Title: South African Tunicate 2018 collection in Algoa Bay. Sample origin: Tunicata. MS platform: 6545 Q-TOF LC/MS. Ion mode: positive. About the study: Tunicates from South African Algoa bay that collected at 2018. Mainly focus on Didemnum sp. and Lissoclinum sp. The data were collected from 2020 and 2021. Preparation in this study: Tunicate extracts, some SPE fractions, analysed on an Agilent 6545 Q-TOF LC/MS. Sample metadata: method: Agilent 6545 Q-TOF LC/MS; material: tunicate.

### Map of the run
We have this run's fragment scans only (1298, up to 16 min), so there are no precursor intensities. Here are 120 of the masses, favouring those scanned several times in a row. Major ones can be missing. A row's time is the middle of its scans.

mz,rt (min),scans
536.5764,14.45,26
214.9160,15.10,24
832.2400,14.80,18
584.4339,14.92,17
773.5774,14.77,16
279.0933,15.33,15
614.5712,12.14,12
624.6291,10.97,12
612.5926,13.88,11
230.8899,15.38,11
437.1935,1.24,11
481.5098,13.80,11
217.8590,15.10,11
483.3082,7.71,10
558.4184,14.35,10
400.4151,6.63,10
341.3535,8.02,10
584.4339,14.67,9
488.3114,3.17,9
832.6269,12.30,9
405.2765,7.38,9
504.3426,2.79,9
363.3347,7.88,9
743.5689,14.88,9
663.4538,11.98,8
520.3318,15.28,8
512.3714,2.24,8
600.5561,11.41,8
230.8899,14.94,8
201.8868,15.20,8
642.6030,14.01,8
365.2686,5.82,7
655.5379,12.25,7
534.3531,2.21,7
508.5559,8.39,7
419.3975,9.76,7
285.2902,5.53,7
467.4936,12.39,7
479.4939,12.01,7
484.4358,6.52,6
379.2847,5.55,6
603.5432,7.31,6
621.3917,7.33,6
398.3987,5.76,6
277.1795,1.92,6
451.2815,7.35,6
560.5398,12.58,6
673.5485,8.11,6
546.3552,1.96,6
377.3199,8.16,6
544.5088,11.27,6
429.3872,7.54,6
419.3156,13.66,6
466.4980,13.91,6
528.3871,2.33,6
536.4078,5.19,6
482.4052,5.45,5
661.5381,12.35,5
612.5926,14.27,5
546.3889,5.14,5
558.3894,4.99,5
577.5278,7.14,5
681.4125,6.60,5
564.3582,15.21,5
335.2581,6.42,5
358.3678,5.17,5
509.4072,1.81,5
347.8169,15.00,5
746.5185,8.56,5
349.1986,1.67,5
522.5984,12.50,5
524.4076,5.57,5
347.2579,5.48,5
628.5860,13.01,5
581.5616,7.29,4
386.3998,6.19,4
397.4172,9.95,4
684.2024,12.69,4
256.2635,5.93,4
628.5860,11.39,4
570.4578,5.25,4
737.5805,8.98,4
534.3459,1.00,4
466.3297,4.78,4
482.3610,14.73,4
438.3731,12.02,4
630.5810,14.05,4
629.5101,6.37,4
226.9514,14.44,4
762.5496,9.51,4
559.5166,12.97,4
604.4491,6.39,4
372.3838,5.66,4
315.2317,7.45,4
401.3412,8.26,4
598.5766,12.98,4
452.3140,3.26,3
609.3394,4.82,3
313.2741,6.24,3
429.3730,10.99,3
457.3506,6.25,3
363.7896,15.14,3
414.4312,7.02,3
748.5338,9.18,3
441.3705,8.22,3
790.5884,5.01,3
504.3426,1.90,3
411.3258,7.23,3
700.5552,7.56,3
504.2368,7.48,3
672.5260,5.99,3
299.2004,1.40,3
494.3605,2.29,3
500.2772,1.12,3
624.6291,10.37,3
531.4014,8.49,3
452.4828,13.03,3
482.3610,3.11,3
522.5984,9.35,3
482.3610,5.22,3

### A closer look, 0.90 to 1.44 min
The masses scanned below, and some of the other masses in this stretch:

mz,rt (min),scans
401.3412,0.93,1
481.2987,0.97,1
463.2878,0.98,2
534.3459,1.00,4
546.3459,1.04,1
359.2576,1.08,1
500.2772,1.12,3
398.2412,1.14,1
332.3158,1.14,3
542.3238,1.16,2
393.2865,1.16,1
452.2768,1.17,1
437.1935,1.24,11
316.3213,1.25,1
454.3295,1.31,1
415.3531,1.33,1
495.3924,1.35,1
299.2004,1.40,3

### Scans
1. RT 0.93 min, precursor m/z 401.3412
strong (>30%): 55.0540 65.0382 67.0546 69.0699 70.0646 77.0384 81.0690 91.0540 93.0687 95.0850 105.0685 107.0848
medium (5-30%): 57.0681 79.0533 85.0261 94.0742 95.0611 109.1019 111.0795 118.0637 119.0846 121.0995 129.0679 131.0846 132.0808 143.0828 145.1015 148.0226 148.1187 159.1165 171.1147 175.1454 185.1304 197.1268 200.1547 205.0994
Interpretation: Fragments with one fitting formula: 159.1165 C12H15+, 145.1015 C11H13+, 132.0808 C9H10N+, 131.0846 C10H11+, 119.0846 C9H11+, 109.1019 C8H13+, 107.0848 C8H11+, 95.0850 C7H11+, 95.0611 C5H7N2+, 91.0540 C7H7+, 81.0690 C6H9+, 79.0533 C6H7+, 77.0384 C6H5+, 70.0646 C4H8N+, 69.0699 C5H9+, 67.0546 C5H7+, 65.0382 C5H5+, 55.0540 C4H7+.

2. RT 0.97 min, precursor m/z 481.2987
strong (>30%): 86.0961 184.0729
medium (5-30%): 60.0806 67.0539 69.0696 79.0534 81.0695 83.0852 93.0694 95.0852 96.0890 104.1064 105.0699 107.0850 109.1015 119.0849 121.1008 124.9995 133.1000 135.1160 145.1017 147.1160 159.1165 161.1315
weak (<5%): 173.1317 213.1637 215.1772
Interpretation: Fragments with one fitting formula: 161.1315 C12H17+, 159.1165 C12H15+, 147.1160 C11H15+, 145.1017 C11H13+, 135.1160 C10H15+, 121.1008 C9H13+, 119.0849 C9H11+, 109.1015 C8H13+, 107.0850 C8H11+, 105.0699 C8H9+, 104.1064 C5H14NO+, 95.0852 C7H11+, 93.0694 C7H9+, 86.0961 C5H12N+, 83.0852 C6H11+, 81.0695 C6H9+, 79.0534 C6H7+, 69.0696 C5H9+, 67.0539 C5H7+, 60.0806 C3H10N+.

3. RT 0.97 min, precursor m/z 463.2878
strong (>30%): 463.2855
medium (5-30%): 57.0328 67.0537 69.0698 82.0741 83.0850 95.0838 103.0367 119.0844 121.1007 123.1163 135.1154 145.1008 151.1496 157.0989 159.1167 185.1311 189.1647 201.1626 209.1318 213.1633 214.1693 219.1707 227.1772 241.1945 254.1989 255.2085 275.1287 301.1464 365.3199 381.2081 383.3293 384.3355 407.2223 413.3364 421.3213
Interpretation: Best ion formula, uncertain: C27H43O4S+. (p = 0.58). Class: Steroids and steroid derivatives.
Peak assignments:
- 463.2855 C27H43O4S+ precursor
- 383.3293 C27H43O+ (SO3 lost)
- 381.2081 C21H33O4S+ (C6H10 lost)
- 365.3199 C27H41+ (H2O4S lost)
- 301.1464 C15H25O4S+
- 275.1287 C16H19O4+
- 241.1945 C18H25+
- 213.1633 C16H21+
- 209.1318 C16H17+
- 201.1626 C15H21+
- 159.1167 C12H15+
- 145.1008 C11H13+
- 123.1163 C9H15+
- 121.1007 C9H13+
- 83.0850 C6H11+
- 69.0698 C5H9+
- 67.0537 C5H7+
- 57.0328 C3H5O+

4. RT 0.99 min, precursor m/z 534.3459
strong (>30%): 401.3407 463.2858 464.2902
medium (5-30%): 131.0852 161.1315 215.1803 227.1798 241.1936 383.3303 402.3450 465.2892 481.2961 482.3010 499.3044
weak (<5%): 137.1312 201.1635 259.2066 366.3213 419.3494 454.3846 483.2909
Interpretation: Best ion formula, uncertain: C27H52NO7S+. A better scan would help confirm this.

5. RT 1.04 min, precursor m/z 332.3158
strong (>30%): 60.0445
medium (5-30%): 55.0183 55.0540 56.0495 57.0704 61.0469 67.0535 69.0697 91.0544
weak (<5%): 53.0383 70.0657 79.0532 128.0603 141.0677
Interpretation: The ion is C19H42NO3+. A better scan would help confirm this. (p = 0.93).
Peak assignments:
- 91.0544 C7H7+
- 79.0532 C6H7+
- 70.0657 C4H8N+
- 69.0697 C5H9+
- 67.0535 C5H7+
- 60.0445 C2H6NO+
- 57.0704 C4H9+
- 56.0495 C3H6N+
- 55.0540 C4H7+
- 55.0183 C3H3O+
- 53.0383 C4H5+

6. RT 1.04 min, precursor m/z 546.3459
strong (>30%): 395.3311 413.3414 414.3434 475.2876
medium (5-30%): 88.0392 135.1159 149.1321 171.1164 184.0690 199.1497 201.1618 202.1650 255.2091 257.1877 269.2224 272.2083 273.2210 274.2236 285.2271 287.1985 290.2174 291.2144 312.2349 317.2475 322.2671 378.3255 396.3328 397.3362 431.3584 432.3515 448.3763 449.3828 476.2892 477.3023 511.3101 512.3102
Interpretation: Best ion formula, uncertain: C28H52NO7S+. A better scan would help confirm this.

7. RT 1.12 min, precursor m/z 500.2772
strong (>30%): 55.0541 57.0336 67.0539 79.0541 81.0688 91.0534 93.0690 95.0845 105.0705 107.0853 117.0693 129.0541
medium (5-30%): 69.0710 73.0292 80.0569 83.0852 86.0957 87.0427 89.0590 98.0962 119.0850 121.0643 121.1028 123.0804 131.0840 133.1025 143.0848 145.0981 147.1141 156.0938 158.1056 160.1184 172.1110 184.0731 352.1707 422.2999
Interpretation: Best ion formula, uncertain: C25H43NO7P+. (p = 0.60).
Peak assignments:
- 184.0731 C5H15NO4P+
- 172.1110 C12H14N+
- 143.0848 C11H11+
- 129.0541 C6H9O3+
- 123.0804 C8H11O+
- 121.0643 C8H9O+
- 119.0850 C9H11+
- 117.0693 C9H9+
- 107.0853 C8H11+
- 105.0705 C8H9+
- 98.0962 C6H12N+
- 95.0845 C7H11+
- 93.0690 C7H9+
- 91.0534 C7H7+
- 86.0957 C5H12N+
- 83.0852 C6H11+
- 79.0541 C6H7+
- 73.0292 C3H5O2+
- 67.0539 C5H7+
- 57.0336 C3H5O+
- 55.0541 C4H7+
Candidates for C25H42NO7P [M+H]+, with the chance of each:
- CCC=CCC=CCC=CCC=CCC=CCCCC(=O)NCCOP(=O)(O)OCC(O)CO: 0.14
- not listed: 0.86

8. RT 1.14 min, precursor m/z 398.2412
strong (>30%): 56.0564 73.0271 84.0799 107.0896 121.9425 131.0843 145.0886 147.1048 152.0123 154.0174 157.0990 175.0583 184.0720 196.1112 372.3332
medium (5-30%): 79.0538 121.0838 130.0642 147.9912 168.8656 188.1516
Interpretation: Fragments with one fitting formula: 130.0642 C9H8N+, 84.0799 C5H10N+, 79.0538 C6H7+.

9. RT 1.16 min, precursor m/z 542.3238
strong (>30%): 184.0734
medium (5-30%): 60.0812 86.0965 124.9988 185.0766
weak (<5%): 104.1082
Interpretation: Fragments are those of a lysophosphatidylcholine. Mass fits LPC 20:5, C28H48NO7P, as [M+H]+.
Peak assignments:
- 184.0734 C5H15NO4P+
- 124.9988 C2H6O4P+
- 86.0965 C5H12N+
- 60.0812 C3H10N+

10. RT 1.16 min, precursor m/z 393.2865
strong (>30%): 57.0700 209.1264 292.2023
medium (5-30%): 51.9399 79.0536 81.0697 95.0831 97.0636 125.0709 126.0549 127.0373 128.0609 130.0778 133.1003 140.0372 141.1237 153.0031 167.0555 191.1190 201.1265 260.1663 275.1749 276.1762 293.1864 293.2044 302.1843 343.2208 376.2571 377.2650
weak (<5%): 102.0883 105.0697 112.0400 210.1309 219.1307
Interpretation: Tentatively CC(C)(C)C(=O)Nc1cc(NC(=O)C(C)(C)C)cc(NC(=O)C(C)(C)C)c1 (C21H33N3O3, [M+NH4]+). (p = 0.65).
Peak assignments:
- 377.2650 C21H35N3O3+•
- 376.2571 C21H34N3O3+ (NH3 lost)
- 293.1864 C16H25N2O3+
- 292.2023 C16H26N3O2+
- 275.1749 C16H23N2O2+
- 201.1265 C14H17O+
- 167.0555 C6H7N4O2+
- 133.1003 C10H13+
- 130.0778 C10H10+•
- 126.0549 C6H8NO2+
- 125.0709 C6H9N2O+
- 112.0400 C5H6NO2+
- 105.0697 C8H9+
- 81.0697 C6H9+
- 79.0536 C6H7+
- 57.0700 C4H9+
Candidates for C21H33N3O3 [M+NH4]+, with the chance of each:
- CC(C)(C)C(=O)Nc1cc(NC(=O)C(C)(C)C)cc(NC(=O)C(C)(C)C)c1: 0.65
- CC(C)(C)C(=O)Nc1cccc(NC(=O)C(C)(C)C)c1NC(=O)C(C)(C)C: 0.04
- not listed: 0.31

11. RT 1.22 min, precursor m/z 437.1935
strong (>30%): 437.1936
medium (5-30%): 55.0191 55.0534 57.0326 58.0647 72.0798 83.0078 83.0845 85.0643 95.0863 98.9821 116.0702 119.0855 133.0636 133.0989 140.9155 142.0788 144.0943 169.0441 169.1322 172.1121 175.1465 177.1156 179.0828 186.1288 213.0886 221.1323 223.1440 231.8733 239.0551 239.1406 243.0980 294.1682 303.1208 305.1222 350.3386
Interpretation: Tentatively Eplerenone, COC(=O)C1CC2=CC(=O)CCC2(C)C23OC2CC2(C)C(CCC24CCC(=O)O4)C13 (C24H30O6, [M+Na]+). (p = 0.57).
Peak assignments:
- 437.1936 C24H30NaO6+ precursor
- 243.0980 C13H16NaO3+
- 239.1406 C15H20NaO+
- 239.0551 C11H11O6+
- 221.1323 C17H17+
- 213.0886 C12H14NaO2+
- 119.0855 C9H11+
- 95.0863 C7H11+
- 85.0643 C5H9O+
- 83.0845 C6H11+
- 57.0326 C3H5O+
- 55.0534 C4H7+
Candidates for C24H30O6 [M+Na]+, with the chance of each:
- Eplerenone, COC(=O)C1CC2=CC(=O)CCC2(C)C23OC2CC2(C)C(CCC24CCC(=O)O4)C13: 0.57
- not listed: 0.43

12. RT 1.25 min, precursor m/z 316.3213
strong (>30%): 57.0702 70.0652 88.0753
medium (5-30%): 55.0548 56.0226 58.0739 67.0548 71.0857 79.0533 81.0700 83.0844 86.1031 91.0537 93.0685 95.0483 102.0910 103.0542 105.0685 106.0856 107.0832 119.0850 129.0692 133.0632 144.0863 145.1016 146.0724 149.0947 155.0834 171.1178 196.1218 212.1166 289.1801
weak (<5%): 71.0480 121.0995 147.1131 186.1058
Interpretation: C19H42NO2+; most likely C19H41NO2 as [M+H]+. No structure assigned. (p = 0.84).
Peak assignments:
- 106.0856 C4H12NO2+
- 102.0910 C5H12NO+
- 88.0753 C4H10NO+
- 81.0700 C6H9+
- 79.0533 C6H7+
- 71.0857 C5H11+
- 70.0652 C4H8N+
- 67.0548 C5H7+
- 57.0702 C4H9+
- 55.0548 C4H7+
Candidates, with the chance of each:
- 2-[2-hydroxyethyl(pentadecyl)amino]ethanol, CCCCCCCCCCCCCCCN(CCO)CCO as [M+H]+: 0.20
- Methyl stearate, CCCCCCCCCCCCCCCCCC(=O)OC as [M+NH4]+: 0.07
- FA 19:0, CCCCCCCCCCCCCCCCCCC(=O)O as [M+NH4]+: 0.06
- not listed: 0.67

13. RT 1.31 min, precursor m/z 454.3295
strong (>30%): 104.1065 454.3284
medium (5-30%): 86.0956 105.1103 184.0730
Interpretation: Probably LPC O-14:0, C22H48NO6P, as [M+H]+. (p = 0.79).
Peak assignments:
- 454.3284 C22H49NO6P+ precursor
- 184.0730 C5H15NO4P+
- 104.1065 C5H14NO+
- 86.0956 C5H12N+

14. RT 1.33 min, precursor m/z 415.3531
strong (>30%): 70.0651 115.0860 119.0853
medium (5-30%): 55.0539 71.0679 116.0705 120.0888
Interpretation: Tentatively CCCCCCCCCCCCCCC(O)CC(=O)NC(CCCCN)C(=O)O or a related isomer (C23H46N2O4, [M+H]+). A better scan would help confirm this. (p = 0.53).
Peak assignments:
- 119.0853 C9H11+
- 116.0705 C5H10NO2+
- 115.0860 C5H11N2O+
- 70.0651 C4H8N+
- 55.0539 C4H7+

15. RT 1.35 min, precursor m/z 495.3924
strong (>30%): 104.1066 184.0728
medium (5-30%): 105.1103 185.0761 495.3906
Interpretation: Best ion formula, uncertain: C25H56N2O5P+. (p = 0.68).
Peak assignments:
- 495.3906 C25H56N2O5P+ precursor
- 184.0728 C5H15NO4P+
- 104.1066 C5H14NO+

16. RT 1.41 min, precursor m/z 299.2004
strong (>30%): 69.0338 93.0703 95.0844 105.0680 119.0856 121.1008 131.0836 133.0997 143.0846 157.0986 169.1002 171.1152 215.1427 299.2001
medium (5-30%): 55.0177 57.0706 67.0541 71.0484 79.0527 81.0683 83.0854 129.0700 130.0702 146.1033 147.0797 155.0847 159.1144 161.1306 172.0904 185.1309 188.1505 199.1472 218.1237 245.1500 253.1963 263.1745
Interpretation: The ion is C20H27O2+.

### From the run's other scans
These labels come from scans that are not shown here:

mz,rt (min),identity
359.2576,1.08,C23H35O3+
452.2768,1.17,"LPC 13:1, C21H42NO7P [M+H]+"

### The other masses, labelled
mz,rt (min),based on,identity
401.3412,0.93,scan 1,unlabelled
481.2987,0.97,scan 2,unlabelled
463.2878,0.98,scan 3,tentatively C27H43O4S+
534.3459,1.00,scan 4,tentatively C27H52NO7S+
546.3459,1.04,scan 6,tentatively C28H52NO7S+
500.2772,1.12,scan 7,tentatively C25H43NO7P+
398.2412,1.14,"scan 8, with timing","probably [M+Na]+ of the molecule that gives 393.2865 (C21H33N3O3), usually a lab contaminant"
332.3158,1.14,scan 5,probably C19H42NO3+
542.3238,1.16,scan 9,"LPC 20:5, C28H48NO7P [M+H]+"
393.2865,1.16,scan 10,"tentatively CC(C)(C)C(=O)Nc1cc(NC(=O)C(C)(C)C)cc(NC(=O)C(C)(C)C)c1, C21H33N3O3 [M+NH4]+, usually a lab contaminant"
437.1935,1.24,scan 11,"tentatively Eplerenone, C24H30O6 [M+Na]+"
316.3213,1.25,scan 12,probably C19H41NO2 [M+H]+
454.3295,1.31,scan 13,"likely LPC O-14:0, C22H48NO6P [M+H]+"
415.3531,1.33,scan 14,"tentatively CCCCCCCCCCCCCCC(O)CC(=O)NC(CCCCN)C(=O)O or an isomer, C23H46N2O4 [M+H]+"
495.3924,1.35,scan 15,tentatively C25H56N2O5P+
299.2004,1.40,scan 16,probably C20H27O2+

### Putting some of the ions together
- At 1.16 min, 2 masses probably come from one molecule, tentatively CC(C)(C)C(=O)Nc1cc(NC(=O)C(C)(C)C)cc(NC(=O)C(C)(C)C)c1 (C21H33N3O3), usually a lab contaminant: 393.2865 [M+NH4]+ and 398.2412 [M+Na]+.